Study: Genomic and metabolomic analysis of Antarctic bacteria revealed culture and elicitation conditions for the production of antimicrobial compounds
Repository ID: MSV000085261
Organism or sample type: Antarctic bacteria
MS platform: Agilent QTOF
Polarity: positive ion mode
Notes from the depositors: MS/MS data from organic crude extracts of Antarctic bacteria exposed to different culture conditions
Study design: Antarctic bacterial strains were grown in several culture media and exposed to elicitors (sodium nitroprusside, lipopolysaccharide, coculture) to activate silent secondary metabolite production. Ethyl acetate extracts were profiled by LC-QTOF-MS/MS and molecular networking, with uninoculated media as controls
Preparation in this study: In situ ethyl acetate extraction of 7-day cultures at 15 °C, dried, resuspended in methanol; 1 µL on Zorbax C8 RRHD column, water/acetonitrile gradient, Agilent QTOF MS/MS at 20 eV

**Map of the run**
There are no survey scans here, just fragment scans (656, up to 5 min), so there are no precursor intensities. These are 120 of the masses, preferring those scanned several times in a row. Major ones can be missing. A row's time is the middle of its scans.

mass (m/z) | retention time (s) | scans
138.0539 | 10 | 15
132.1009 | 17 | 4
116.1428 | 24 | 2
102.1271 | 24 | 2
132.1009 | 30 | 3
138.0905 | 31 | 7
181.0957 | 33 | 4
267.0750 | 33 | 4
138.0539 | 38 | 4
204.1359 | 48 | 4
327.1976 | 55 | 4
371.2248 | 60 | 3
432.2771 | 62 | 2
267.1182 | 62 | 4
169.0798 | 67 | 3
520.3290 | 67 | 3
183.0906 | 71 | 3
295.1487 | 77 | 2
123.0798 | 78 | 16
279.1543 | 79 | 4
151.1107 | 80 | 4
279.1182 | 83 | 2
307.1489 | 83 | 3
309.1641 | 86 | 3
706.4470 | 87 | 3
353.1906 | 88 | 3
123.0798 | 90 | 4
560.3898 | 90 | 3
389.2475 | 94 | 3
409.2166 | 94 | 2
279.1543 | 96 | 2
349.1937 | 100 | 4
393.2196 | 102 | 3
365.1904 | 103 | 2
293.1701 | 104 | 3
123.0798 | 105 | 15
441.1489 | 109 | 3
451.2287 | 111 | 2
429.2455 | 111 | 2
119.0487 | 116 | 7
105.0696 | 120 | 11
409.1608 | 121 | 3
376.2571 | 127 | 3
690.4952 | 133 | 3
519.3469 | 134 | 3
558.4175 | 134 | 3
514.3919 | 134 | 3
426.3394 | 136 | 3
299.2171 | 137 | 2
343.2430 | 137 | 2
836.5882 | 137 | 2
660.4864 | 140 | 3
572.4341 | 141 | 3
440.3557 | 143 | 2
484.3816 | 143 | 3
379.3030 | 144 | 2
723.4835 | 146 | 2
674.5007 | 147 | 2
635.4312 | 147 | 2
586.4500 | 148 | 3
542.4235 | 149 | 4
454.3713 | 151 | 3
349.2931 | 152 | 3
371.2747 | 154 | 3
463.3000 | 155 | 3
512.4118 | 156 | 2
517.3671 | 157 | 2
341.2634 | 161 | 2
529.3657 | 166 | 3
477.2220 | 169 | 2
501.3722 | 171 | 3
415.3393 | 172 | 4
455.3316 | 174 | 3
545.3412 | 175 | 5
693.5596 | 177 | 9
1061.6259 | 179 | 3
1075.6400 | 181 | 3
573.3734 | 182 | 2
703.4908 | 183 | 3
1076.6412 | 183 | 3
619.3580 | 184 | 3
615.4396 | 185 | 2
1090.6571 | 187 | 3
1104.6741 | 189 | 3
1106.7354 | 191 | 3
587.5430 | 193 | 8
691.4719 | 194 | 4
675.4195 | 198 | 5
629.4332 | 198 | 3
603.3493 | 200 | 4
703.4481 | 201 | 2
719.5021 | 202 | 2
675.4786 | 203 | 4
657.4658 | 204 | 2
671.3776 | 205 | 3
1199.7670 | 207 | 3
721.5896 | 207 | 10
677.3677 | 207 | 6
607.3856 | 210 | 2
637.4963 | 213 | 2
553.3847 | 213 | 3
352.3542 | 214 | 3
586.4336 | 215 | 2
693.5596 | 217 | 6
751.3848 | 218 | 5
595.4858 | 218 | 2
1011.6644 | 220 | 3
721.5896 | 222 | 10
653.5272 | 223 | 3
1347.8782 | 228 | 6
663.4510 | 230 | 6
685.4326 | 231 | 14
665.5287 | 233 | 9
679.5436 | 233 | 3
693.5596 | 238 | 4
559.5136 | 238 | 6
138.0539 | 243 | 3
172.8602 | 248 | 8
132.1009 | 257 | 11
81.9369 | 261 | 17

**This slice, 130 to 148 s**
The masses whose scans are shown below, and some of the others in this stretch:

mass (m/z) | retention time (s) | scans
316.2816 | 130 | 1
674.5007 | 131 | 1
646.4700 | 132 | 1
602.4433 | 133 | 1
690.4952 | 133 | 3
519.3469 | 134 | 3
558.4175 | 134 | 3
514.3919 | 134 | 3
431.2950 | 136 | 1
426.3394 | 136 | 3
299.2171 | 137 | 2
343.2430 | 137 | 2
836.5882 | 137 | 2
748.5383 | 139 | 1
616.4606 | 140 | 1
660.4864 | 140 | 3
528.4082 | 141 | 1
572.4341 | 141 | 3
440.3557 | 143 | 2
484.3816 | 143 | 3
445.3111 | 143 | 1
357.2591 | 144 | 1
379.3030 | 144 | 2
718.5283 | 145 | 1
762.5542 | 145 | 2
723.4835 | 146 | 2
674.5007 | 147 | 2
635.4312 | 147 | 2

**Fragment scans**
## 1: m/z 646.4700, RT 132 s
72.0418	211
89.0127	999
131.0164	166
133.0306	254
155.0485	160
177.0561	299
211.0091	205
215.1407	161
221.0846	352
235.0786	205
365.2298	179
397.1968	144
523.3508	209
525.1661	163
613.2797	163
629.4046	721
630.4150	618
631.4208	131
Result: Best ion formula, uncertain: C31H68NO12+. A better scan would help confirm this.

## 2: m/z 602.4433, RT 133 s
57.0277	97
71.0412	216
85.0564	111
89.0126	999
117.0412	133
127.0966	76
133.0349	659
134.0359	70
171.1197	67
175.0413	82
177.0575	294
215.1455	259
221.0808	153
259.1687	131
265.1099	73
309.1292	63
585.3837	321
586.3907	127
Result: Ion formula C29H64NO11+; adduct and structure open. A better scan would help confirm this. Much of the strong signal is not assigned to this ion.

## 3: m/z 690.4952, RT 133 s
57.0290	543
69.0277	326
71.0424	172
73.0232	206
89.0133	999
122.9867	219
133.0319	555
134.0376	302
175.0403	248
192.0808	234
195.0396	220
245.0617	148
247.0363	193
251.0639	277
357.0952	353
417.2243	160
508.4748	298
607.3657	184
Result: Best ion formula, uncertain: C33H72NO13+. A better scan would help confirm this. Much of the strong signal is not assigned to this ion.

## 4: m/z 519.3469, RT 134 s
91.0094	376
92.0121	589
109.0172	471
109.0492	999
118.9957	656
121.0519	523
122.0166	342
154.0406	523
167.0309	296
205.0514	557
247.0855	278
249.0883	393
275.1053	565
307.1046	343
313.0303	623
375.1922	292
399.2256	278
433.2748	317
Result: Ion formula C25H52NaO9+; adduct and structure open. Another ion of the same compound would help confirm this.

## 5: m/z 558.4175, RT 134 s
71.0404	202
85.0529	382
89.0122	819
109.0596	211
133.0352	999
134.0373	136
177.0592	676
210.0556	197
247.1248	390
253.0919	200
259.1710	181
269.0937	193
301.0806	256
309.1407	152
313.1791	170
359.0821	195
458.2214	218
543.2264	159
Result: Ion formula C27H60NO10+; adduct and structure open. A better scan would help confirm this.

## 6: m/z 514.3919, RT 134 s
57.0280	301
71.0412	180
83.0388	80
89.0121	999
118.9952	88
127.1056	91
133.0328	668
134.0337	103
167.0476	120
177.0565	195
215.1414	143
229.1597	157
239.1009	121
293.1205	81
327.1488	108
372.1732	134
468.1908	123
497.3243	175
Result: Best ion formula, uncertain: C25H56NO9+. A better scan would help confirm this. Much of the strong signal is not assigned to this ion.

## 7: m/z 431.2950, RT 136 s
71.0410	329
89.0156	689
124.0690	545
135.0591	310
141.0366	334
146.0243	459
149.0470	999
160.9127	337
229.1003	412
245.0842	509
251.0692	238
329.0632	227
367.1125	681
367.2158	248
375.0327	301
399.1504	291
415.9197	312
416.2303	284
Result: Best ion formula, uncertain: C21H44NaO7+. Another ion of the same compound would help confirm this.

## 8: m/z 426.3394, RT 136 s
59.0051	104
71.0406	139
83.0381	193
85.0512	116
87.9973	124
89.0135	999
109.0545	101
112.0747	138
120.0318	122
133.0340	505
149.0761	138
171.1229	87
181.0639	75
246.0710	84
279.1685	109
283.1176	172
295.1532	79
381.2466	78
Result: Best ion formula, uncertain: C21H48NO7+. A better scan would help confirm this. Much of the strong signal is not assigned to this ion.

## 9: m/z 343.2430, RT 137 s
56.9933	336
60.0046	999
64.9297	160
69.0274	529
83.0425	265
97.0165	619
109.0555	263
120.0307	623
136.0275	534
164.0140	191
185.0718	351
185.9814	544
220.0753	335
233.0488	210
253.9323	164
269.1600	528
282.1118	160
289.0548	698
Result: Best ion formula, uncertain: C17H36NaO5+. Another ion of the same compound would help confirm this. Much of the strong signal is not assigned to this ion.

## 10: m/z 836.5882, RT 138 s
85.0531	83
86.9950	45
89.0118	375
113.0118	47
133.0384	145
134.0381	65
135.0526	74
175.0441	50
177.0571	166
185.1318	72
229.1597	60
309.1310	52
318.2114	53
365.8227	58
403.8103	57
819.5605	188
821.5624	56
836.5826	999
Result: Best ion formula, uncertain: C40H86NO16+. A better scan would help confirm this.
Peak assignments:
185.1318 C14H17+
229.1597 C16H21O+
309.1310 C16H21O6+
819.5605 C40H83O16+
836.5826 precursor

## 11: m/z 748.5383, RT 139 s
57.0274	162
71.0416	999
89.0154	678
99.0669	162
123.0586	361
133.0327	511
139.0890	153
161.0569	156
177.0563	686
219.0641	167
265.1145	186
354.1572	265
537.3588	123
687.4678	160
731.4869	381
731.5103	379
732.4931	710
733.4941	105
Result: Best ion formula, uncertain: C36H78NO14+. A better scan would help confirm this. Much of the strong signal is not assigned to this ion.

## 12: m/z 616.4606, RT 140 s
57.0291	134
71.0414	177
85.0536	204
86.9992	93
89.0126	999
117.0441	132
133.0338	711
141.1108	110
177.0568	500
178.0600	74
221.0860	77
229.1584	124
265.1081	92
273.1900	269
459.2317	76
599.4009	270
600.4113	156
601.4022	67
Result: Ion formula C30H66NO11+; adduct and structure open. A better scan would help confirm this.

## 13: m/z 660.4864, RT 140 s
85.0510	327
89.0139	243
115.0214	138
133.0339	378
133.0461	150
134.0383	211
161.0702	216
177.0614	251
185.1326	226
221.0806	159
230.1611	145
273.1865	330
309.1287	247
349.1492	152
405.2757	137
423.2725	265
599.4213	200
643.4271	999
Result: Best ion formula, uncertain: C32H70NO12+. A better scan would help confirm this.

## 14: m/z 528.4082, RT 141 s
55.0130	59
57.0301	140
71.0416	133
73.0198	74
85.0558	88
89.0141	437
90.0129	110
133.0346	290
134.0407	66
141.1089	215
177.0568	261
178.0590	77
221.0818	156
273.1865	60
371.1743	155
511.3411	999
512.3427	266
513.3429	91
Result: Ion formula C26H58NO9+; adduct and structure open. A better scan would help confirm this.

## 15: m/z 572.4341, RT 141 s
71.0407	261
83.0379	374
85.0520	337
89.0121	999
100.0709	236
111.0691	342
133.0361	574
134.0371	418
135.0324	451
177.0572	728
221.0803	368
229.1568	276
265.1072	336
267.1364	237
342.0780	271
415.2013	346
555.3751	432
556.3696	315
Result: Best ion formula, uncertain: C28H62NO10+. A better scan would help confirm this.
Peak assignments:
221.0803 C12H13O4+
229.1568 C16H21O+

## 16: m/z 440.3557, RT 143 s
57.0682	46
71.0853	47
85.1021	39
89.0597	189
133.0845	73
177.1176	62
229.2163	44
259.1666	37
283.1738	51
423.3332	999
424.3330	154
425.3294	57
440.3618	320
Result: Tentatively CCCCCCCCCCOCCOCCOCCOCCOCCOCCO or a related isomer (C22H46O7, [M+NH4]+). Likely class: Organooxygen compounds.
Peak assignments:
57.0682 C4H9+
71.0853 C5H11+
89.0597 C4H9O2+
133.0845 C6H13O3+
229.2163 C14H29O2+
283.1738 C12H27O7+
423.3332 C22H47O7+
440.3618 precursor

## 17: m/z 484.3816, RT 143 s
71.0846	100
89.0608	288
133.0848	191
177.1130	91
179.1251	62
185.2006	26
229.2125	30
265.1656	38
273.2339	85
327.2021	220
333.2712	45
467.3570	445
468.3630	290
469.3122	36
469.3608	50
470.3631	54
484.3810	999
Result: C24H54NO8+; most likely C24H50O8 as [M+NH4]+. No structure assigned. Likely class: Organooxygen compounds.
Peak assignments:
71.0846 C5H11+
89.0608 C4H9O2+
133.0848 C6H13O3+
177.1130 C8H17O4+
265.1656 C12H25O6+
327.2021 C14H31O8+
467.3570 C24H51O8+
484.3810 precursor
Ranked candidates for C24H50O8 [M+NH4]+:
CCCCCCCCCCOCCOCCOCCOCCOCCOCCOCCO: 48%
CCCCCC(CCC)COCCOCCOCCOCCOCCOCCOCCO: 4%
CC(C)CCCCCCCOCCOCCOCCOCCOCCOCCOCCO: 3%
something else: 45%

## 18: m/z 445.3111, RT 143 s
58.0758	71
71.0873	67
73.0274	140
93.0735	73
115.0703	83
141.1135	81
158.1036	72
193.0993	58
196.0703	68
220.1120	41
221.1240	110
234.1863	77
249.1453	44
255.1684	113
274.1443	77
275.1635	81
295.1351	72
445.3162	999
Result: Appears at about the same time as scan 16, and together they fit one molecule, C22H46O7, as [M+NH4]+ there and [M+Na]+ here. The ion is then C22H46NaO7+.

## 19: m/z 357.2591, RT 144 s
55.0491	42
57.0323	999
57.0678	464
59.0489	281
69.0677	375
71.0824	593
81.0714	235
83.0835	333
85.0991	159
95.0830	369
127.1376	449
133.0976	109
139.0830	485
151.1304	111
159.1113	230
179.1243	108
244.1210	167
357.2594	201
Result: Best ion formula, uncertain: C20H37O5+. A better scan would help confirm this. Much of the strong signal is not assigned to this ion.

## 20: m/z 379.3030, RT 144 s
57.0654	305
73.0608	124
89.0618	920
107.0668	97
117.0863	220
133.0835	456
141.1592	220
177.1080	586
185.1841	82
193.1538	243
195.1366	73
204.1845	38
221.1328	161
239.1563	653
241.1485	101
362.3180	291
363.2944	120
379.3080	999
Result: Best ion formula, uncertain: C20H43O6+. A better scan would help confirm this. Much of the strong signal is not assigned to this ion.

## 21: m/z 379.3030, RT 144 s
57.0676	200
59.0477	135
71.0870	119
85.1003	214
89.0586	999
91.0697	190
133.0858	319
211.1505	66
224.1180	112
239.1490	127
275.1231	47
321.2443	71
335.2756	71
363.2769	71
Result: Best ion formula, uncertain: C20H43O6+.
Peak assignments:
59.0477 C3H7O+
85.1003 C6H13+
89.0586 C4H9O2+
133.0858 C6H13O3+
239.1490 C10H23O6+
335.2756 C18H39O5+
Ranked candidates for C20H42O6 [M+H]+:
2-[2-[2-[2-(2-decoxyethoxy)ethoxy]ethoxy]ethoxy]ethanol, CCCCCCCCCCOCCOCCOCCOCCOCCO: 21%
something else: 79%

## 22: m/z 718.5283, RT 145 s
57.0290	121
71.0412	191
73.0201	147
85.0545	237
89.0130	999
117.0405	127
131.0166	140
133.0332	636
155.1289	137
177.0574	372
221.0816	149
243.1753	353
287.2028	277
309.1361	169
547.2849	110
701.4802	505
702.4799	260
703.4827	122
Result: Best ion formula, uncertain: C35H76NO13+. A better scan would help confirm this.

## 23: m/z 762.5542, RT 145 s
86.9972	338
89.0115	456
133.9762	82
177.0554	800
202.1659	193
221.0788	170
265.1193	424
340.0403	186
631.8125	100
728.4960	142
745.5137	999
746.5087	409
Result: Best ion formula, uncertain: C37H80NO14+. A better scan would help confirm this.

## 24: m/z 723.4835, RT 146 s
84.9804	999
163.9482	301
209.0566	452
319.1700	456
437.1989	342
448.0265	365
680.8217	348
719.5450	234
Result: Best ion formula, uncertain: C35H72NaO13+. Another ion of the same compound would help confirm this.

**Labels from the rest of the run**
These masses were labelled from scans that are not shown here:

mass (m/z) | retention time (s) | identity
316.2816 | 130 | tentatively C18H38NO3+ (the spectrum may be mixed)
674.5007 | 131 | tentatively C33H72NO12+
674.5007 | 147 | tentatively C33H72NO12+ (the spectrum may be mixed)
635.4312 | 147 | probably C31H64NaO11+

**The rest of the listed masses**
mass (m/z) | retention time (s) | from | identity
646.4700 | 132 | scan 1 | tentatively C31H68NO12+, in a PEG-type series, so probably a contaminant
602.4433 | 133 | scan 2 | probably C29H64NO11+ (the spectrum may be mixed), in a PEG-type series, so probably a contaminant
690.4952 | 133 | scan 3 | tentatively C33H72NO13+ (the spectrum may be mixed), in a PEG-type series, so probably a contaminant
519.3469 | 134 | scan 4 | probably C25H52NaO9+
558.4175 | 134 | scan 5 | probably C27H60NO10+, in a PEG-type series, so probably a contaminant
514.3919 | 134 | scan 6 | tentatively C25H56NO9+ (the spectrum may be mixed), in a PEG-type series, so probably a contaminant
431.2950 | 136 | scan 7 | tentatively C21H44NaO7+
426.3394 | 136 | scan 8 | tentatively C21H48NO7+ (the spectrum may be mixed)
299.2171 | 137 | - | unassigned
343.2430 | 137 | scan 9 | tentatively C17H36NaO5+ (the spectrum may be mixed)
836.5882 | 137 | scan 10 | tentatively C40H86NO16+
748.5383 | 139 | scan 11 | tentatively C36H78NO14+ (the spectrum may be mixed)
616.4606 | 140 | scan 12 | probably C30H66NO11+, in a PEG-type series, so probably a contaminant
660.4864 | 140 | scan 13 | tentatively C32H70NO12+, in a PEG-type series, so probably a contaminant
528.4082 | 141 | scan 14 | probably C26H58NO9+, in a PEG-type series, so probably a contaminant
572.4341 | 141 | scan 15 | tentatively C28H62NO10+, in a PEG-type series, so probably a contaminant
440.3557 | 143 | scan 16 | tentatively CCCCCCCCCCOCCOCCOCCOCCOCCOCCO or an isomer, C22H46O7 [M+NH4]+, usually a lab contaminant
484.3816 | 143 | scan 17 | probably C24H50O8 [M+NH4]+, in a PEG-type series, so probably a contaminant
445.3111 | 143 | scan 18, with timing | probably [M+Na]+ of the molecule that gives 440.3557 (tentatively CCCCCCCCCCOCCOCCOCCOCCOCCOCCO or an isomer), usually a lab contaminant
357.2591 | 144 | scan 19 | tentatively C20H37O5+ (the spectrum may be mixed)
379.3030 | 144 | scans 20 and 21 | tentatively C20H43O6+ (the spectrum may be mixed)
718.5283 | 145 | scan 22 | tentatively C35H76NO13+
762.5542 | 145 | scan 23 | tentatively C37H80NO14+
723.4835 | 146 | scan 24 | tentatively C35H72NaO13+

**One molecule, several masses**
- At 143 s, 2 masses probably come from one molecule, tentatively CCCCCCCCCCOCCOCCOCCOCCOCCOCCO or an isomer (C22H46O7), usually a lab contaminant: 440.3557 [M+NH4]+ and 445.3111 [M+Na]+.